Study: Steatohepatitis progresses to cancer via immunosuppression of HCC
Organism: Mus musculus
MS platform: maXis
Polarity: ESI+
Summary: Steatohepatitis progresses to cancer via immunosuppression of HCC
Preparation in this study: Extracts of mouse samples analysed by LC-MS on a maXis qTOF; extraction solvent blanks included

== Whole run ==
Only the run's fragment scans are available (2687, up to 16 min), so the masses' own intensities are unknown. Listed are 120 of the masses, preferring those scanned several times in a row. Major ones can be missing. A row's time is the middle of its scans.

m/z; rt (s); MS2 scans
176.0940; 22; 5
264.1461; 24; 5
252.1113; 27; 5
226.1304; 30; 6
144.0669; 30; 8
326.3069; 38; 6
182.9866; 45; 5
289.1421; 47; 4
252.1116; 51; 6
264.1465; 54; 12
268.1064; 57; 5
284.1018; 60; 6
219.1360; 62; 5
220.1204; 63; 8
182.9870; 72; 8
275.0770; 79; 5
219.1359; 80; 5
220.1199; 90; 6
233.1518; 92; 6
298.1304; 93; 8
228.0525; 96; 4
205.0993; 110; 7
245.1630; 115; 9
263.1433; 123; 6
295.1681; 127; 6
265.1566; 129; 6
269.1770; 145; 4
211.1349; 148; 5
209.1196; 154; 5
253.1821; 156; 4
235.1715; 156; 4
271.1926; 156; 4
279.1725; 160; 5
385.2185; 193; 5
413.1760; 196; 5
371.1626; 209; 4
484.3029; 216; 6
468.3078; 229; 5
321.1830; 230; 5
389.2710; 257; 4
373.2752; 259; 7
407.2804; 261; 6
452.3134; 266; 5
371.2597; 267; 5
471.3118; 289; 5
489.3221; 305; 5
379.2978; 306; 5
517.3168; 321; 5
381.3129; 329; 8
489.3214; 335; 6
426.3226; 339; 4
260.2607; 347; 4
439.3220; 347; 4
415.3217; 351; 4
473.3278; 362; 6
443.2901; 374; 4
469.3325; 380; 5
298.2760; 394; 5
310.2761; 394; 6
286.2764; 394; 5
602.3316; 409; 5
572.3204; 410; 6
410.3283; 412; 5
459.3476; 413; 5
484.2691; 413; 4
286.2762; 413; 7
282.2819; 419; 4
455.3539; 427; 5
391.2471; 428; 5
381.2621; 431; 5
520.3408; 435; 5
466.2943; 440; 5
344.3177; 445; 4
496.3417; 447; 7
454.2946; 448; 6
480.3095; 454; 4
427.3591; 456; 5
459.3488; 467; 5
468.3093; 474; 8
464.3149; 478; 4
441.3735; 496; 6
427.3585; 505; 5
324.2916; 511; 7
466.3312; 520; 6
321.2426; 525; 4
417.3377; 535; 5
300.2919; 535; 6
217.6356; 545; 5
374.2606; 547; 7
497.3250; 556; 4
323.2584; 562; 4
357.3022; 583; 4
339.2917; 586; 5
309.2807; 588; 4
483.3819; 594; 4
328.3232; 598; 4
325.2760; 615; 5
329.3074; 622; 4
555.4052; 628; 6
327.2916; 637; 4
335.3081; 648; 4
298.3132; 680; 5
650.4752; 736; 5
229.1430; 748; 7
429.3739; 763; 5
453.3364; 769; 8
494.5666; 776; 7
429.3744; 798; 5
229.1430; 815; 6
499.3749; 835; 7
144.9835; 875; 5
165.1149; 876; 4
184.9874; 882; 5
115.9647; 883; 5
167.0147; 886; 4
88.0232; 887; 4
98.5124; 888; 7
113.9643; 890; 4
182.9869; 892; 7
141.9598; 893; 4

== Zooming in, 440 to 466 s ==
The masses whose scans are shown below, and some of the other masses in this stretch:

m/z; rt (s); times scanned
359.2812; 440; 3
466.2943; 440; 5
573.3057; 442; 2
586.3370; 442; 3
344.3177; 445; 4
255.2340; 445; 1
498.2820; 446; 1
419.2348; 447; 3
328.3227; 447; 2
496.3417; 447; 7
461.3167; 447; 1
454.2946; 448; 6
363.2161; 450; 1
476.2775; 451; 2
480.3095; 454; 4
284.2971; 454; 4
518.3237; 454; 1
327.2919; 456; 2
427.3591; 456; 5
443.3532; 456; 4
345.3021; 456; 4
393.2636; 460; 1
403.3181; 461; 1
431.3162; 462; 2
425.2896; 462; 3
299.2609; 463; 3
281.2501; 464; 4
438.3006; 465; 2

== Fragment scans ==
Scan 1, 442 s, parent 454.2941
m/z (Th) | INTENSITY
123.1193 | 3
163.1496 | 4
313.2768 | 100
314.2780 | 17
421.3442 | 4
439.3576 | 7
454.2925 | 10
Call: Lipid: LPE 16:0 (C21H44NO7P, [M+H]+).
Peak formulas, by exact mass: 454.2925 C21H45NO7P+ precursor | 313.2768 C19H37O3+

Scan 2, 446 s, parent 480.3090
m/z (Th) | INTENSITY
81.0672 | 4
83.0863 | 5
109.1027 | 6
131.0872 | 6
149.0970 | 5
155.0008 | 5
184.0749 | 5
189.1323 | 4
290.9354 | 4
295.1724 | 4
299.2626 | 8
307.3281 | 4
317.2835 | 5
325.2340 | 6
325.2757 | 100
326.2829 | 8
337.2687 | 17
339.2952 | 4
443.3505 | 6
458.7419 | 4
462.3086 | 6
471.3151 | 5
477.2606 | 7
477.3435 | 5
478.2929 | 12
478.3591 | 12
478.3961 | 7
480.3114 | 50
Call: Ion formula probably C23H47NO7P+. Confidence 0.59. Likely class: Glycerophospholipids.
Peak formulas, by exact mass: 480.3114 C23H47NO7P+ precursor | 325.2757 C20H37O3+ | 317.2835 C22H37O+ | 149.0970 C10H13O+ | 131.0872 C10H11+ | 109.1027 C8H13+ | 83.0863 C6H11+

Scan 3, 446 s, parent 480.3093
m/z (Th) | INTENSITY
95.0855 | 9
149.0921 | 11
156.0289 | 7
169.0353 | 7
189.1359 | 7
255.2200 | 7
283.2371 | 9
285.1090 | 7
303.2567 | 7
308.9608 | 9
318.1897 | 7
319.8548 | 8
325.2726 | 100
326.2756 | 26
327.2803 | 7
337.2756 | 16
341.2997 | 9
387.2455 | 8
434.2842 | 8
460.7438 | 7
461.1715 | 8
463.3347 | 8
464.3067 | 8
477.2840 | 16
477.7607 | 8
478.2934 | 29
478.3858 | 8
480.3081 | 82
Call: Ion formula probably C23H47NO7P+. Confidence 0.58. Likely class: Glycerophospholipids.
Peak formulas, by exact mass: 480.3081 C23H47NO7P+ precursor | 337.2756 C21H37O3+ | 325.2726 C20H37O3+ | 285.1090 C10H22O7P+ | 156.0289 C6H6NO4+ | 95.0855 C7H11+

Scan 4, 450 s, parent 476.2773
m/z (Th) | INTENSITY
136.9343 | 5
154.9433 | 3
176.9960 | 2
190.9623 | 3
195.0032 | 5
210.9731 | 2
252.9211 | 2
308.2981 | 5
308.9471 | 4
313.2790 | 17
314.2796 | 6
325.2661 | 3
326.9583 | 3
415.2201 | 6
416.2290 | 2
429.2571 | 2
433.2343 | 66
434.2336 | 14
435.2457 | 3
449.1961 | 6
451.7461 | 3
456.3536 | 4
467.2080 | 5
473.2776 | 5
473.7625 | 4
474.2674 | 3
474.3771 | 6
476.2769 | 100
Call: Elutes with scan 1, and the two masses fit one molecule, C21H44NO7P, as [M+H]+ there and [M+Na]+ here. A weak lead: LPE 16:0, C21H44NO7P, [M+Na]+. Confidence 0.56.
Peak formulas, by exact mass: 476.2769 C21H44NNaO7P+ precursor | 433.2343 C19H39NaO7P+ (loss of C2H5N) | 415.2201 C19H37NaO6P+ (loss of C2H7NO) | 308.2981 C20H38NO+ | 195.0032 C3H9NaO6P+

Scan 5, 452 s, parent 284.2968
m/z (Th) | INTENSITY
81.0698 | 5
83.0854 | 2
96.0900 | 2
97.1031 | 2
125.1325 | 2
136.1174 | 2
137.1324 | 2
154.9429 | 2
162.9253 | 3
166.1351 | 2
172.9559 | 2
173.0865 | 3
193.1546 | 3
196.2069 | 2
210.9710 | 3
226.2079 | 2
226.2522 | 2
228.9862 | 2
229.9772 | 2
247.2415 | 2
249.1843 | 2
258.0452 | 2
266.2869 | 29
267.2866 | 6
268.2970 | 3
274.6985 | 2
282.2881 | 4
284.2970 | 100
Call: C18H38NO+; most likely C18H37NO as [M+H]+. No structure assigned. Confidence 0.77.
Peak formulas, by exact mass: 284.2970 C18H38NO+ precursor | 266.2869 C18H36N+ (loss of H2O) | 226.2522 C15H32N+ (loss of C3H6O) | 196.2069 C13H26N+ (loss of C5H12O) | 137.1324 C10H17+ | 125.1325 C9H17+ | 83.0854 C6H11+ | 81.0698 C6H9+

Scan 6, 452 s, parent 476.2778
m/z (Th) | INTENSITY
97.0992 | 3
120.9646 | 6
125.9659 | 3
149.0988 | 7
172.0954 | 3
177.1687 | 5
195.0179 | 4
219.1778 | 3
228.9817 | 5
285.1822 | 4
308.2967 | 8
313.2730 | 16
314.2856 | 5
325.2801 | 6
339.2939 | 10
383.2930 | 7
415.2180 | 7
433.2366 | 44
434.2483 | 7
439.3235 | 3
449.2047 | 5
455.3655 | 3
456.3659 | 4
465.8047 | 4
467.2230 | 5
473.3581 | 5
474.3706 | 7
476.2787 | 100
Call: Elutes with scan 1, and together they fit one molecule, C21H44NO7P, as [M+H]+ there and [M+Na]+ here. A weak lead: LPE 16:0, C21H44NO7P, [M+Na]+. Confidence 0.65.
Peak formulas, by exact mass: 476.2787 C21H44NNaO7P+ precursor | 433.2366 C19H39NaO7P+ (loss of C2H5N) | 383.2930 C19H44O5P+ (loss of C2NNaO2) | 313.2730 C19H37O3+ | 308.2967 C20H38NO+ | 285.1822 C12H30O5P+ | 172.0954 C6H15NNaO3+

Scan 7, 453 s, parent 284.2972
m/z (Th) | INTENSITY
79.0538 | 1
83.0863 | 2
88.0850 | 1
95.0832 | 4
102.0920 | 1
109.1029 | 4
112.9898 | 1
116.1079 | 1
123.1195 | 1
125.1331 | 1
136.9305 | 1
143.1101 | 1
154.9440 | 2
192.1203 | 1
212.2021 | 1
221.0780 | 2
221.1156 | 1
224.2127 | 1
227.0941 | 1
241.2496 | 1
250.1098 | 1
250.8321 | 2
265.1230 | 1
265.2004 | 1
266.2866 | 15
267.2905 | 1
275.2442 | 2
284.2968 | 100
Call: Ion formula probably C18H38NO+. Confidence 0.69.
Peak formulas, by exact mass: 284.2968 C18H38NO+ precursor | 266.2866 C18H36N+ (loss of H2O) | 212.2021 C13H26NO+ (loss of C5H12) | 125.1331 C9H17+ | 116.1079 C6H14NO+ | 109.1029 C8H13+ | 102.0920 C5H12NO+ | 83.0863 C6H11+ | 79.0538 C6H7+

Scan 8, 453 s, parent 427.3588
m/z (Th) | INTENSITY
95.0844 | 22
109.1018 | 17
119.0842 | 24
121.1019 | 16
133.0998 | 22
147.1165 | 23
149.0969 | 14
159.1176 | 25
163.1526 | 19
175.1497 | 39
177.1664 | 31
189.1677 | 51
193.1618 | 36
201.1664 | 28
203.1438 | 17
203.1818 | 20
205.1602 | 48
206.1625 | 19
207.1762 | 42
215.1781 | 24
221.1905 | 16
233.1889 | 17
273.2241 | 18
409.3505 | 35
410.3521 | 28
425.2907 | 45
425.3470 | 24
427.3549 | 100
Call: Ion formula C29H47O2+; adduct and structure open. A better scan would help confirm this.

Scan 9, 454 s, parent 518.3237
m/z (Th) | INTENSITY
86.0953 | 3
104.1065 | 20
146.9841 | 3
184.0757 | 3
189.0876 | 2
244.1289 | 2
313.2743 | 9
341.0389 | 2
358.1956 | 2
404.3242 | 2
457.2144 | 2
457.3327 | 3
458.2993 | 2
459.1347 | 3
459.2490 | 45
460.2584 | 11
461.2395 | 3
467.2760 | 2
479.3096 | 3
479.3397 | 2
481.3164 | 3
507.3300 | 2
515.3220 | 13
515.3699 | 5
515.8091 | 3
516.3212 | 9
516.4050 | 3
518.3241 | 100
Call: A weak lead: LPC 16:0, C24H50NO7P, [M+Na]+. Confidence 0.63.
Peak formulas, by exact mass: 518.3241 C24H50NNaO7P+ precursor | 479.3096 C22H49NaO7P+ (loss of C2HN) | 459.2490 C21H41NaO7P+ (loss of C3H9N) | 313.2743 C19H37O3+ | 146.9841 C4H4O4P+ | 104.1065 C5H14NO+

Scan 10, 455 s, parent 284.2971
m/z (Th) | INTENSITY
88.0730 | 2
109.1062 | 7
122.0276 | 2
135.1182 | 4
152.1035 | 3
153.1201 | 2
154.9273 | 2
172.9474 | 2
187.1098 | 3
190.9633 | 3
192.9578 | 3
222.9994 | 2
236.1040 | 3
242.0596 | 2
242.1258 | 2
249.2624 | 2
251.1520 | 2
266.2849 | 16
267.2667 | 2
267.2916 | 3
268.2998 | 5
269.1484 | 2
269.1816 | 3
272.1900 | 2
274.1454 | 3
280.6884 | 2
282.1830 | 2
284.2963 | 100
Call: Ion formula probably C18H38NO+.

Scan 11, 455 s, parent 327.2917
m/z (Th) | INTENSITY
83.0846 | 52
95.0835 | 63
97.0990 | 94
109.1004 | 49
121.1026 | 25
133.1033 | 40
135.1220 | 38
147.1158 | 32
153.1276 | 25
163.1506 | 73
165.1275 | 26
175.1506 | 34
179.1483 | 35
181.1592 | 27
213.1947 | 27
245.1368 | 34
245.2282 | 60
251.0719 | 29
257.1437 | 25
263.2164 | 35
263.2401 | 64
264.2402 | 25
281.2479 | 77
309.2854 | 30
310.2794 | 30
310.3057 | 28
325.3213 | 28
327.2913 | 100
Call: Ion formula C20H39O3+; adduct and structure open. A better scan would help confirm this. Some main peaks are unassigned, so the spectrum may be mixed.

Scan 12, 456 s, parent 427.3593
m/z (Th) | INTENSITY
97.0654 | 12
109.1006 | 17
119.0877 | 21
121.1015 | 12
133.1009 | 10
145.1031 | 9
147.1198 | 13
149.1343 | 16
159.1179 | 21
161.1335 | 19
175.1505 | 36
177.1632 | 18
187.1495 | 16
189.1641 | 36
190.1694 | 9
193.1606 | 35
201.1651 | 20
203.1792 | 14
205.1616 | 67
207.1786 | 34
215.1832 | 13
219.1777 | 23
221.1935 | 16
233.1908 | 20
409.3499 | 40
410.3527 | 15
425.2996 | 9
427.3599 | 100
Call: Ion formula C29H47O2+; adduct and structure open. A better scan would help confirm this. Confidence 0.97.
Candidates, with the chance of each: C=C(C)C1CCC2(C)C1CCC1(C)C2CCC2C3(C)CCC(O)C(=C)C3C(O)CC21C as [M+H]+ (12%) | CC1CCC2CCC3(C)C(=CCC4C5(C)CC(O)C(O)C(C)(C)C5CCC43C)C2C1(C)O as [M+H-H2O]+ (11%) | (3beta,23E)-3-Hydroxy-27-norcycloart-23-en-25-one, CC(=O)C=CCC(C)C1CCC2(C)C3CCC4C(C)(C)C(O)CCC45CC35CCC12C as [M+H]+ (4%) | something else (73%)
Peak formulas, by exact mass: 427.3599 C29H47O2+ precursor | 409.3499 C29H45O+ (loss of H2O) | 233.1908 C16H25O+ | 203.1792 C15H23+ | 201.1651 C15H21+ | 193.1606 C13H21O+ | 189.1641 C14H21+ | 187.1495 C14H19+ | 177.1632 C13H21+ | 161.1335 C12H17+ | 159.1179 C12H15+ | 149.1343 C11H17+ | 145.1031 C11H13+ | 133.1009 C10H13+ | 121.1015 C9H13+ | 109.1006 C8H13+ | 97.0654 C6H9O+

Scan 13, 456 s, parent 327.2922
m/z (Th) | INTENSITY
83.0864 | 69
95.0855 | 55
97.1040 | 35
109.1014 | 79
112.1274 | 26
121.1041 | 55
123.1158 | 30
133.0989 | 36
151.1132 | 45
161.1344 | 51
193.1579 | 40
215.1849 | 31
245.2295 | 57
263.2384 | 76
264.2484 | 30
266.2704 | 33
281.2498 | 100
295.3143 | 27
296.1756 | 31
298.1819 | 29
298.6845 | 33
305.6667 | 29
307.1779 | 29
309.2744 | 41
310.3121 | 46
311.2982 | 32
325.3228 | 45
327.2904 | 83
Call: Ion formula C20H39O3+; adduct and structure open. A better scan would help confirm this. Some main peaks are unassigned, so the spectrum may be mixed.

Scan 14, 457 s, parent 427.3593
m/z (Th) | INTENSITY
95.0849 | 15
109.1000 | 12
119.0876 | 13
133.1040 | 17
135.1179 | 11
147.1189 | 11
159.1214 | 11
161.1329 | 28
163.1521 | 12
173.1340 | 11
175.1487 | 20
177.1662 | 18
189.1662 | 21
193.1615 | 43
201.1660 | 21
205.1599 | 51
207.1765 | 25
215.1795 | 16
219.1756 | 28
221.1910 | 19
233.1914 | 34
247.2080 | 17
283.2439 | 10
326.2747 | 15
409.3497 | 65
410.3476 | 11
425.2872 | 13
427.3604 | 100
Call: C29H47O2+; most likely C29H46O2 as [M+H]+. No structure assigned. Confidence 0.83. Likely class: Prenol lipids.
Peak formulas, by exact mass: 427.3604 C29H47O2+ precursor | 409.3497 C29H45O+ (loss of H2O) | 283.2439 C21H31+ | 247.2080 C17H27O+ | 233.1914 C16H25O+ | 221.1910 C15H25O+ | 219.1756 C15H23O+ | 215.1795 C16H23+ | 207.1765 C14H23O+ | 205.1599 C14H21O+ | 201.1660 C15H21+ | 189.1662 C14H21+ | 175.1487 C13H19+ | 173.1340 C13H17+ | 161.1329 C12H17+ | 135.1179 C10H15+ | 95.0849 C7H11+

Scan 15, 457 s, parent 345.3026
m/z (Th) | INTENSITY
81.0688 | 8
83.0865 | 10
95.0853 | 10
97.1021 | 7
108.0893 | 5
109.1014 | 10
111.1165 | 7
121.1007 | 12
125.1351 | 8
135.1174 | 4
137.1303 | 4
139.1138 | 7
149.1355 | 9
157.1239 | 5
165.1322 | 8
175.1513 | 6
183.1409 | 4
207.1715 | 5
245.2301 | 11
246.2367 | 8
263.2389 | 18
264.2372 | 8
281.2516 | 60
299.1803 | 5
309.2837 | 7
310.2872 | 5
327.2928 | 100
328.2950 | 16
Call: C20H41O4+; most likely C20H40O4 as [M+H]+. No structure assigned. Confidence 0.93. Likely class: Fatty Acyls. A better scan would help confirm this.
Peak formulas, by exact mass: 327.2928 C20H39O3+ (loss of H2O) | 263.2389 C18H31O+ | 157.1239 C9H17O2+ | 135.1174 C10H15+ | 121.1007 C9H13+ | 111.1165 C8H15+ | 109.1014 C8H13+ | 97.1021 C7H13+ | 95.0853 C7H11+ | 83.0865 C6H11+ | 81.0688 C6H9+

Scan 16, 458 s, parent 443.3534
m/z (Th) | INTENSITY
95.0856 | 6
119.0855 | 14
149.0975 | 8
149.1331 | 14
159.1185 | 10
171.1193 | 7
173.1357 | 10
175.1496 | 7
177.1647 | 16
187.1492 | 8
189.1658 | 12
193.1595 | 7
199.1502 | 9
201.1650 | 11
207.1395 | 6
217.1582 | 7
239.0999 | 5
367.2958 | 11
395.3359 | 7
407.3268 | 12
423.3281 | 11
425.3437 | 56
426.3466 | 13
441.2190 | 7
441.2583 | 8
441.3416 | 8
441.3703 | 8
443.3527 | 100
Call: C29H47O3+; most likely C29H46O3 as [M+H]+. No structure assigned. Confidence 0.84.
Peak formulas, by exact mass: 443.3527 C29H47O3+ precursor | 425.3437 C29H45O2+ (loss of H2O) | 395.3359 C28H43O+ (loss of CH4O2) | 217.1582 C15H21O+ | 207.1395 C13H19O2+ | 201.1650 C15H21+ | 199.1502 C15H19+ | 193.1595 C13H21O+ | 189.1658 C14H21+ | 187.1492 C14H19+ | 177.1647 C13H21+ | 175.1496 C13H19+ | 159.1185 C12H15+ | 149.1331 C11H17+ | 149.0975 C10H13O+ | 119.0855 C9H11+ | 95.0856 C7H11+

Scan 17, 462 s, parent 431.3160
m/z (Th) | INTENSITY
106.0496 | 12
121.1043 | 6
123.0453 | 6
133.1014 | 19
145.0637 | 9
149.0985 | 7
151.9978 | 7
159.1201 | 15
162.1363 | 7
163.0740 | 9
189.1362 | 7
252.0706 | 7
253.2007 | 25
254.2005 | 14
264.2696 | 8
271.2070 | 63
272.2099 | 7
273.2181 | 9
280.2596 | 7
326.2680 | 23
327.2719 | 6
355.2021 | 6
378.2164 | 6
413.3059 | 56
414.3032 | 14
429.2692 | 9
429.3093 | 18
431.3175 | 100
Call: Ion formula C27H43O4+; adduct and structure open.

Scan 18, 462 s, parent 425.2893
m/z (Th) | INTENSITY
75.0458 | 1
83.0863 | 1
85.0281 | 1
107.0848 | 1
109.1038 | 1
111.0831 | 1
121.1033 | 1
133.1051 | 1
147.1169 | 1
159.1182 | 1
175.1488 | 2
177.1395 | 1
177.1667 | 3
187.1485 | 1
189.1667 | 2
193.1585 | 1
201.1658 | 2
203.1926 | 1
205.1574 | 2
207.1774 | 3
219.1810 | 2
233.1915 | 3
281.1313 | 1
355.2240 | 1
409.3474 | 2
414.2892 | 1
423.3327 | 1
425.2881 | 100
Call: Low-mass fragments fit 159.1182 C12H15+, 83.0863 C6H11+, 75.0458 C3H7O2+.

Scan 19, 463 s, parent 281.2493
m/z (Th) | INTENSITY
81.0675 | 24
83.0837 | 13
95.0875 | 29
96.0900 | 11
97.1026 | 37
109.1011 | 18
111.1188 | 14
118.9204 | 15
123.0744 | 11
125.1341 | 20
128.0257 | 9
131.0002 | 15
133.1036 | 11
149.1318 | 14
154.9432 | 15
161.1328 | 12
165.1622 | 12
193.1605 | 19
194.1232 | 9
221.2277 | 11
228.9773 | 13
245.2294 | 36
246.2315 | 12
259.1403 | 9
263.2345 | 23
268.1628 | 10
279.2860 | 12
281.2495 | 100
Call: Ion formula C18H33O2+; adduct and structure open.

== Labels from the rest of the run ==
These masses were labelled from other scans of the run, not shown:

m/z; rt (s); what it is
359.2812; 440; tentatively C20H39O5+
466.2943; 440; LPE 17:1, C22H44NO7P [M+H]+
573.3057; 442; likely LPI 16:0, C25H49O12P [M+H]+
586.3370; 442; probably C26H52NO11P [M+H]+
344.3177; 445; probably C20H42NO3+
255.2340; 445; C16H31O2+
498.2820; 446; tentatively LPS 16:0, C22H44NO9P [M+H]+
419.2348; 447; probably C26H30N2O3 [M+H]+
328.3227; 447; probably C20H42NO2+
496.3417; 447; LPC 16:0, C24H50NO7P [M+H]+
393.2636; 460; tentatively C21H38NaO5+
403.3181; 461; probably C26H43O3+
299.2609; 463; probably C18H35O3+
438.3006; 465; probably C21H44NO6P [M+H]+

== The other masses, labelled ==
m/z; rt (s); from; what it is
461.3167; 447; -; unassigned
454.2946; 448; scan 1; LPE 16:0, C21H44NO7P [M+H]+
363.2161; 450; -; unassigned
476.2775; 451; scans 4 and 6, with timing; probably [M+Na]+ of the molecule that gives 454.2946 (LPE 16:0)
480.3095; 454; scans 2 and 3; tentatively C23H47NO7P+
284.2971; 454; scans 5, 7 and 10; probably C18H37NO [M+H]+
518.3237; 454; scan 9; tentatively LPC 16:0, C24H50NO7P [M+Na]+
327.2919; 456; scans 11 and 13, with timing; probably [M+H-H2O]+ of the molecule that gives 345.3021 (C20H40O4)
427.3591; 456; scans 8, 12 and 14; probably C29H46O2 [M+H]+
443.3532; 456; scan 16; probably C29H46O3 [M+H]+
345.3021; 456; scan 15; probably C20H40O4 [M+H]+
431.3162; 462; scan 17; probably C27H43O4+
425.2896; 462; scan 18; unassigned
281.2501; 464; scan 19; probably C18H33O2+

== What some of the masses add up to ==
- At 448 s, 2 masses probably come from one molecule, LPE 16:0 (C21H44NO7P): 454.2946 [M+H]+ and 476.2775 [M+Na]+.
- At 456 s, 2 masses probably come from one molecule, C20H40O4: 345.3021 [M+H]+ and 327.2919 [M+H-H2O]+.